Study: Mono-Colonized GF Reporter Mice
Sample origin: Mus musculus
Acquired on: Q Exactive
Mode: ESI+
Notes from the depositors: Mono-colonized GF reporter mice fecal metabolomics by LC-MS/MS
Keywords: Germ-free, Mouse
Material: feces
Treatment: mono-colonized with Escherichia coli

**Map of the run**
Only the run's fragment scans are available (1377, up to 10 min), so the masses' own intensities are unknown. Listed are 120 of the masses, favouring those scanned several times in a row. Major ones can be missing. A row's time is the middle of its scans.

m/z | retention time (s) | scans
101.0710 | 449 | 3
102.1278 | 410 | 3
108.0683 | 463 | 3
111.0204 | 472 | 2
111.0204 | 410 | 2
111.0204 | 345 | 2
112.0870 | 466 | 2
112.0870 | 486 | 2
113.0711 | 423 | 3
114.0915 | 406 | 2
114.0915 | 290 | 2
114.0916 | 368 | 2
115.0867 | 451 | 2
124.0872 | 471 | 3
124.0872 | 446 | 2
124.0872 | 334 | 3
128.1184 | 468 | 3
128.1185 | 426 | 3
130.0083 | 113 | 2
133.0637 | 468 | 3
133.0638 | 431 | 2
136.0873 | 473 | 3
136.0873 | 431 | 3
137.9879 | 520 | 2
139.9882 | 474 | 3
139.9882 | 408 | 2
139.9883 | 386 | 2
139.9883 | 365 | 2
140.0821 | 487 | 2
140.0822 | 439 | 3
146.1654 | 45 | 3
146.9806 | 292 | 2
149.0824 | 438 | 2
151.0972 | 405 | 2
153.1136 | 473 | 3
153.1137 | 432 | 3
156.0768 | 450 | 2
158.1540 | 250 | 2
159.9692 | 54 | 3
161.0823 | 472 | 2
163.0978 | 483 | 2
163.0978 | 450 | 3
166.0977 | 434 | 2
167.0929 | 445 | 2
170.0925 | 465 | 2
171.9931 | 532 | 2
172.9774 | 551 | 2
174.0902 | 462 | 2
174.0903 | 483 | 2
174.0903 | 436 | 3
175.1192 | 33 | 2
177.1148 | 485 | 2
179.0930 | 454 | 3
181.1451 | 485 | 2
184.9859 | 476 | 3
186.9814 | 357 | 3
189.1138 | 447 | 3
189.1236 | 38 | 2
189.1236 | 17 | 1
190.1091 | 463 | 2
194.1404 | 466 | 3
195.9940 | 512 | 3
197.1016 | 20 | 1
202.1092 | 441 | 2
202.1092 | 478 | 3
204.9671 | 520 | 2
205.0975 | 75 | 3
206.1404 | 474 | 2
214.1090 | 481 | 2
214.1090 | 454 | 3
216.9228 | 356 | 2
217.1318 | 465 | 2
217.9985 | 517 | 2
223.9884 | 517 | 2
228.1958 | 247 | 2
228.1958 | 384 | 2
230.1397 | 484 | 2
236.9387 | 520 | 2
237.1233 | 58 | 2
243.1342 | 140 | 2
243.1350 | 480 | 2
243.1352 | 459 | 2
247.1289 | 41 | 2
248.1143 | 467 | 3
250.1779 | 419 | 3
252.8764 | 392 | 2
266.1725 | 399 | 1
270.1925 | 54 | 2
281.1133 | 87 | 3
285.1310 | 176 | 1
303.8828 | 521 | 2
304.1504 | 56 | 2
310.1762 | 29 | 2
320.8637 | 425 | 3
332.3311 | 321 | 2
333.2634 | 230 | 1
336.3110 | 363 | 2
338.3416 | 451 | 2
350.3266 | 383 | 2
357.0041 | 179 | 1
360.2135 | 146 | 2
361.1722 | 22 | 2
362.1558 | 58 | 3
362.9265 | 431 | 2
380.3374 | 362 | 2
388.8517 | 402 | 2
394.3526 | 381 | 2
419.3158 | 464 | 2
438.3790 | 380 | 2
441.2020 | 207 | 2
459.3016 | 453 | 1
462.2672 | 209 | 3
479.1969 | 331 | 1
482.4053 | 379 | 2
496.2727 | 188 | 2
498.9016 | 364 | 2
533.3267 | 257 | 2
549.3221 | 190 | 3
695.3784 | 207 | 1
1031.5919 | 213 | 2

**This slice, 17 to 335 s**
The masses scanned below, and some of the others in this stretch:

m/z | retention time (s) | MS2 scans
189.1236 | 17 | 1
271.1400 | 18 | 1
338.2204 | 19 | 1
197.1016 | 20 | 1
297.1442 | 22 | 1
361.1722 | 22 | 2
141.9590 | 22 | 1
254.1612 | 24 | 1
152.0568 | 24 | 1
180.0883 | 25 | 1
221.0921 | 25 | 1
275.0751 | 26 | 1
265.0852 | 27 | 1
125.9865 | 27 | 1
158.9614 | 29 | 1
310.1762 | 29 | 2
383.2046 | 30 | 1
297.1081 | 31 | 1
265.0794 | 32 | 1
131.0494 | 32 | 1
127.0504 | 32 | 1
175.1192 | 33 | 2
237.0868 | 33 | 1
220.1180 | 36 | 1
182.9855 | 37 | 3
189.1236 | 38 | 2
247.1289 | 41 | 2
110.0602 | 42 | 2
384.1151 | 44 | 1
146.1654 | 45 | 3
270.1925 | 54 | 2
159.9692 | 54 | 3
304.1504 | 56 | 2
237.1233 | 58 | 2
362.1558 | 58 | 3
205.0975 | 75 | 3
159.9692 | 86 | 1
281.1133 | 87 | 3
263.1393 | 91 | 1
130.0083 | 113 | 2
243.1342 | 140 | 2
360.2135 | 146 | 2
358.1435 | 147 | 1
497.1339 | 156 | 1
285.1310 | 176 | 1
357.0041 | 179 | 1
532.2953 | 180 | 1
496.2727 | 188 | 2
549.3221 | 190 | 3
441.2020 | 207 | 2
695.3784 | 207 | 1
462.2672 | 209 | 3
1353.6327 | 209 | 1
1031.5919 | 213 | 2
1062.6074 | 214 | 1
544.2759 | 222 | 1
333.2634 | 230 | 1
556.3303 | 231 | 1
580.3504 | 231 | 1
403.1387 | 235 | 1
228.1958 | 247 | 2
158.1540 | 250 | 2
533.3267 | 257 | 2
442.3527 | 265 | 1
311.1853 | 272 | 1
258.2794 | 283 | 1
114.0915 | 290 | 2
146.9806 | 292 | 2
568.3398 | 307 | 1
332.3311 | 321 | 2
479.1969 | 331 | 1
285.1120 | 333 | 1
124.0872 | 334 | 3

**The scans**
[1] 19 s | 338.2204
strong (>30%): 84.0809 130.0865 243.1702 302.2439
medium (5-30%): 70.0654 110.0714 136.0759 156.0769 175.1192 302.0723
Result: Mass differences fit HCl to 302.2439. By mass alone: 136.0759 C8H10NO+, 130.0865 C6H12NO2+, 110.0714 C5H8N3+, 84.0809 C5H10N+, 70.0654 C4H8N+. Possible markers: 136.0759 (tyrosine immonium), 110.0714 (histidine immonium), 84.0809 (lysine or pipecolate immonium).

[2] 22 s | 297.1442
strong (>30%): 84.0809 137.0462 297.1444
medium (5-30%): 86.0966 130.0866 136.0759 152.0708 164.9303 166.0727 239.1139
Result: Best ion formula, uncertain: C14H21N2O5+. Another ion of the same compound would help confirm this.

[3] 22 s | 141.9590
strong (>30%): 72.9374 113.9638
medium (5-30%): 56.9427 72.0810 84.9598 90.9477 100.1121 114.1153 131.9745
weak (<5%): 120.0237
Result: Likely inorganic or metal-containing ion.

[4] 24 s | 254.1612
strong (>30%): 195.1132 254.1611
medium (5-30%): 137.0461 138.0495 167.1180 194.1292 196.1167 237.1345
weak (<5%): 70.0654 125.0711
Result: Peaks explained: 195.1132 C10H15N2O2+, 194.1292 C10H16N3O+, 137.0461 C5H5N4O+. Tentatively Verpacamide A, NC(N)=NCCCC1NC(=O)C2CCCN2C1=O or a related isomer (C11H19N5O2, [M+H]+). Likely class: Carboxylic acids and derivatives.

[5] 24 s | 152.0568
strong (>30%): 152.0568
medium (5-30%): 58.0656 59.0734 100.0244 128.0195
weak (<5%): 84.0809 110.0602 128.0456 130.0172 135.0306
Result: Mass differences fit NH3 to 135.0306. The ion is C5H6N5O+.

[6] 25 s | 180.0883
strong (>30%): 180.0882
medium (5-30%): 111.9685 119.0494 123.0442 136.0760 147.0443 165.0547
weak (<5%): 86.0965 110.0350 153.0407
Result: Best ion formula, uncertain: C7H10N5O+.

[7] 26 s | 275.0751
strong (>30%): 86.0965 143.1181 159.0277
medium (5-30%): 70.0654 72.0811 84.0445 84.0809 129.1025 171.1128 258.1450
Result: The ion is C10H12N4NaO4+.

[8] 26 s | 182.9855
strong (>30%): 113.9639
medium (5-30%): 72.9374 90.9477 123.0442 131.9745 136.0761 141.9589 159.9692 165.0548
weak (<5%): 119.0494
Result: Likely iron adduct ion: FeC5H7N2O2+.

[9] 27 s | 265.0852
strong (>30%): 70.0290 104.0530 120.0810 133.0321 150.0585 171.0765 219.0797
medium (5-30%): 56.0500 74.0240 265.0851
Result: Mass differences fit CH2O2 to 219.0797. [M+H]+ of C9H16N2O5S, probably CSCCC(NC(=O)CC(N)C(=O)O)C(=O)O.
Possible structures for C9H16N2O5S [M+H]+ (probability): CSCCC(NC(=O)CC(N)C(=O)O)C(=O)O 78% | something else 22%

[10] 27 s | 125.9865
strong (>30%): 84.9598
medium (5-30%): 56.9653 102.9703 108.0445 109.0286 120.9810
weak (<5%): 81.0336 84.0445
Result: Likely calcium adduct ion: CaC3H4NO2+.

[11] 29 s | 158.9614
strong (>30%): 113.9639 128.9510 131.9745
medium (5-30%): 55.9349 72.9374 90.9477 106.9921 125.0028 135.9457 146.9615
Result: Likely salt cluster ion.

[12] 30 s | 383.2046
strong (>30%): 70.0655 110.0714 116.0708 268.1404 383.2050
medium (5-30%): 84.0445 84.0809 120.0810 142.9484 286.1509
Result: Likely formula C16H26N6O5 ([M+H]+, ion C16H27N6O5+).
Possible structures for C16H26N6O5 [M+H]+ (probability): N=C(N)NCCCC(NC(=O)C1CCC(=O)N1)C(=O)N1CCCC1C(=O)O (in silico) 15% | something else 85%

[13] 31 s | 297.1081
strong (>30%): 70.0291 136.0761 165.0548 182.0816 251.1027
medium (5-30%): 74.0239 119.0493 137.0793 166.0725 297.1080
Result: Mass differences fit CH2O2 to 251.1027. Fragment formulas: 251.1027 C12H15N2O4+, 136.0761 C8H10NO+, 70.0291 C3H4NO+. Tentatively NC(CC(=O)NC(Cc1ccc(O)cc1)C(=O)O)C(=O)O (C13H16N2O6, [M+H]+).
Possible structures for C13H16N2O6 [M+H]+ (probability): NC(CC(=O)NC(Cc1ccc(O)cc1)C(=O)O)C(=O)O 62% | Aspartyltyrosine, NC(CC(=O)O)C(=O)NC(Cc1ccc(O)cc1)C(=O)O 9% | something else 29%

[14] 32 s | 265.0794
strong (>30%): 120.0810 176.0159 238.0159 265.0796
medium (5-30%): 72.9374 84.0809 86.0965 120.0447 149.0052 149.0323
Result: Fragment formulas: 149.0323 C5H6N2NaO2+, 120.0810 C8H10N+, 120.0447 C7H6NO+, 84.0809 C5H10N+. The ion is C10H14N2NaO5+. Much of the strong signal is not assigned to this ion.

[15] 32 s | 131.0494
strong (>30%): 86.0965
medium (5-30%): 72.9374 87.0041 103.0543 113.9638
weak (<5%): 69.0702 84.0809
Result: Mass differences fit CO to 103.0543. By mass alone: 103.0543 C8H7+.

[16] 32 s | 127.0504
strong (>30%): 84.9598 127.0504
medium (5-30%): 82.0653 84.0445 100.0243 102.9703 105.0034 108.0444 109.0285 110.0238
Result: Mass differences fit NH3 to 110.0238. Likely formula C5H6N2O2 ([M+H]+, ion C5H7N2O2+). Much of the strong signal is not assigned to this ion.

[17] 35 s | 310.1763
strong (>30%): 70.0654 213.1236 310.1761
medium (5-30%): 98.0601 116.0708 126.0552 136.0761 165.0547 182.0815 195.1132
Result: [M+H]+ of C15H23N3O4; probably Pro-Pro-Pro, O=C(O)C1CCCN1C(=O)C1CCCN1C(=O)C1CCCN1 or a near isomer. Likely class: Polypeptides.

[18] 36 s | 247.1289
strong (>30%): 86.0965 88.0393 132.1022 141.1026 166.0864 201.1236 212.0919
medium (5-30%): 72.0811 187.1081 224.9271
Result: Mass differences fit H2O + NH3 to 212.0919, CH2O2 to 201.1236, C2H4O2 to 187.1081. Likely formula C10H18N2O5 ([M+H]+, ion C10H19N2O5+). Likely class: Carboxylic acids and derivatives.
Possible structures for C10H18N2O5 [M+H]+ (probability): Asp-Ile, CCC(C)C(NC(=O)C(N)CC(=O)O)C(=O)O 23% | aspartylleucine, CC(C)CC(NC(=O)C(N)CC(=O)O)C(=O)O 15% | something else 62%

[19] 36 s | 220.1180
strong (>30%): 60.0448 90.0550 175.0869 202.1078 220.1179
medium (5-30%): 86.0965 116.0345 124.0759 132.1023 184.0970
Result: Mass differences fit H2O to 202.1078, 2 H2O to 184.0970. [M+H]+ of C9H17NO5, probably pantothenic acid, CC(C)(CO)C(O)C(=O)NCCC(=O)O. Likely class: Organooxygen compounds.
Possible structures for C9H17NO5 [M+H]+ (probability): pantothenic acid, CC(C)(CO)C(O)C(=O)NCCC(=O)O 85% | something else 15%

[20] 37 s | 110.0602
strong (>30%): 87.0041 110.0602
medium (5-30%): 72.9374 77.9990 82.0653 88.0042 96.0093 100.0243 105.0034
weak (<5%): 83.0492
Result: Mass differences fit CO to 82.0653. The ion is C6H8NO+. Possibly formed in the source.

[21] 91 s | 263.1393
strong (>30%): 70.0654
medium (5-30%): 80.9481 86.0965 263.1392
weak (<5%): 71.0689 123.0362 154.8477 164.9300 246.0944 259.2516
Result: Peaks explained: 86.0965 C5H12N+, 70.0654 C4H8N+. Likely formula C14H18N2O3 ([M+H]+, ion C14H19N2O3+). Likely class: Carboxylic acids and derivatives.
Possible structures for C14H18N2O3 [M+H]+ (probability): Prolylyphenylalanine, O=C(O)C(Cc1ccccc1)NC(=O)C1CCCN1 13% | something else 87%

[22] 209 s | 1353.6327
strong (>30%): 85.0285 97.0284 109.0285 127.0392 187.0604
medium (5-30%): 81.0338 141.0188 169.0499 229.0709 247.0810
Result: Likely formula C63H100O31 ([M+H]+, ion C63H101O31+).

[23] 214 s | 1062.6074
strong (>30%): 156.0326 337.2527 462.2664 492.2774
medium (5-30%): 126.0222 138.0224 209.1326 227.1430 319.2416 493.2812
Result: Not annotated.

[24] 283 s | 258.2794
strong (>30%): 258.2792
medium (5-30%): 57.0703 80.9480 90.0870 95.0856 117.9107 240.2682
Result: Mass differences fit H2O to 240.2682. Best ion formula, uncertain: C16H36NO+.

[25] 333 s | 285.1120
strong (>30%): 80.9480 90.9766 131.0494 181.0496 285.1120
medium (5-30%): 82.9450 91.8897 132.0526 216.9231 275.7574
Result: Fragments: 181.0496 C9H9O4+, 131.0494 C9H7O+. Likely formula C17H16O4 ([M+H]+, ion C17H17O4+).

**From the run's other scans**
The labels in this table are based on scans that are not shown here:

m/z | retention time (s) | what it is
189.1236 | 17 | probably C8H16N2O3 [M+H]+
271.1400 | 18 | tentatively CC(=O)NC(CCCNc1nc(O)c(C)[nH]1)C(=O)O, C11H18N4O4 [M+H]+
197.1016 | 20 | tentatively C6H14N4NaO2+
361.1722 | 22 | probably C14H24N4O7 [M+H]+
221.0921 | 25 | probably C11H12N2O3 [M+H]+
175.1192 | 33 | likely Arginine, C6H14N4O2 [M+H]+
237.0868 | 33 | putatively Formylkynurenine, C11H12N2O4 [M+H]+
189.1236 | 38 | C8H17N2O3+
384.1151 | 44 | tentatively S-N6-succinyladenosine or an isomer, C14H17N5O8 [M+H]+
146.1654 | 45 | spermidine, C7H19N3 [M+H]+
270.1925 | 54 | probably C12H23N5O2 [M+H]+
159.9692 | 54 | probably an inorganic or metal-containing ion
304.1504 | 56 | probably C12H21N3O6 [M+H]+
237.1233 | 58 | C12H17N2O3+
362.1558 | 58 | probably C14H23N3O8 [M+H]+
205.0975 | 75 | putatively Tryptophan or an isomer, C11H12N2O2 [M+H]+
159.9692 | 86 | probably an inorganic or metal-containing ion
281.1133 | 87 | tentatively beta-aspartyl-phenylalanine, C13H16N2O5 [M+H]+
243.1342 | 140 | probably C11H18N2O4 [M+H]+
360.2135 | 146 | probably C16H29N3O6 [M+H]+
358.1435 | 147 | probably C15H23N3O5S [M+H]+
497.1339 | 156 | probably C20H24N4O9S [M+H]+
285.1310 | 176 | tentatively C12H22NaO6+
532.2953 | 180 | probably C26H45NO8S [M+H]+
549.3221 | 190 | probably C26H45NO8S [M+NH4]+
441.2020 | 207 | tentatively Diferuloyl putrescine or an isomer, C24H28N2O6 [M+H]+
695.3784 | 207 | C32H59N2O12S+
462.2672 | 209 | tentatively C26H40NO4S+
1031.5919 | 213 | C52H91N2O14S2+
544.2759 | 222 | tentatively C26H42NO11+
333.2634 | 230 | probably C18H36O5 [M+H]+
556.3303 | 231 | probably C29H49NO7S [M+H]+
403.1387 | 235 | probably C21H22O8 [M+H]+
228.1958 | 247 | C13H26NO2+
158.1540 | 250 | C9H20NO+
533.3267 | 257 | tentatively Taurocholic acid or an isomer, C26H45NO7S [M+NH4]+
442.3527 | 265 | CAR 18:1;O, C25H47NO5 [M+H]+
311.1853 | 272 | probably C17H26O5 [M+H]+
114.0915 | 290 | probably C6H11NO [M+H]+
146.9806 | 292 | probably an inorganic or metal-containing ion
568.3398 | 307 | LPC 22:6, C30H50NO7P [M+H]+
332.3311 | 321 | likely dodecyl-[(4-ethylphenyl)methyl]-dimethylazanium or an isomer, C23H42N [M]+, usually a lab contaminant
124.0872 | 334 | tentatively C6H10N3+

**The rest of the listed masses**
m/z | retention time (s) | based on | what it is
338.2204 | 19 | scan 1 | unassigned
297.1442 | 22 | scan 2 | tentatively C14H21N2O5+
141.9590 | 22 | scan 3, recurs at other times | probably an inorganic or metal-containing ion (perhaps background, or a peak's tail)
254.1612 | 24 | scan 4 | tentatively Verpacamide A or an isomer, C11H19N5O2 [M+H]+
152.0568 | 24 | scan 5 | probably C5H6N5O+
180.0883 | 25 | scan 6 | tentatively C7H10N5O+
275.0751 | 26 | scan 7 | probably C10H12N4NaO4+
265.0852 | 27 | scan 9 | likely CSCCC(NC(=O)CC(N)C(=O)O)C(=O)O, C9H16N2O5S [M+H]+
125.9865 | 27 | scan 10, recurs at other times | probably a calcium adduct ion (perhaps background, or a peak's tail)
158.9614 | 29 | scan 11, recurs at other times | probably a salt cluster ion (perhaps background, or a peak's tail)
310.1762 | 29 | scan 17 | likely Pro-Pro-Pro or an isomer, C15H23N3O4 [M+H]+
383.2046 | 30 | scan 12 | probably C16H26N6O5 [M+H]+
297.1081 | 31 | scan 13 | tentatively NC(CC(=O)NC(Cc1ccc(O)cc1)C(=O)O)C(=O)O, C13H16N2O6 [M+H]+
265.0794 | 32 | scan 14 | probably C10H14N2NaO5+ (the spectrum may be mixed)
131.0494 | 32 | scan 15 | unassigned
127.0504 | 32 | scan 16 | probably C5H6N2O2 [M+H]+ (the spectrum may be mixed)
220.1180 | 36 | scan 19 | likely pantothenic acid, C9H17NO5 [M+H]+
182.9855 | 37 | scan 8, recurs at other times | probably an iron adduct ion (perhaps background, or a peak's tail)
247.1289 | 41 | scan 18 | probably C10H18N2O5 [M+H]+
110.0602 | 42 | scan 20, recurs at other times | probably C6H8NO+ (perhaps background, or a peak's tail)
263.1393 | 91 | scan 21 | probably C14H18N2O3 [M+H]+
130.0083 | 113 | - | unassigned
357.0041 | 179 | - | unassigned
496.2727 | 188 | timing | probably [M+H-2H2O]+ of the molecule that gives 549.3221 (C26H45NO8S)
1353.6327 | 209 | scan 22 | probably C63H100O31 [M+H]+
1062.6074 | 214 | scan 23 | unassigned
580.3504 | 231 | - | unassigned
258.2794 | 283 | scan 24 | tentatively C16H36NO+
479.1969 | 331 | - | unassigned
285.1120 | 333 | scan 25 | probably C17H16O4 [M+H]+

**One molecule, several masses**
- At 190 s, 2 masses probably come from one molecule, C26H45NO8S: 549.3221 [M+NH4]+ and 496.2727 [M+H-2H2O]+.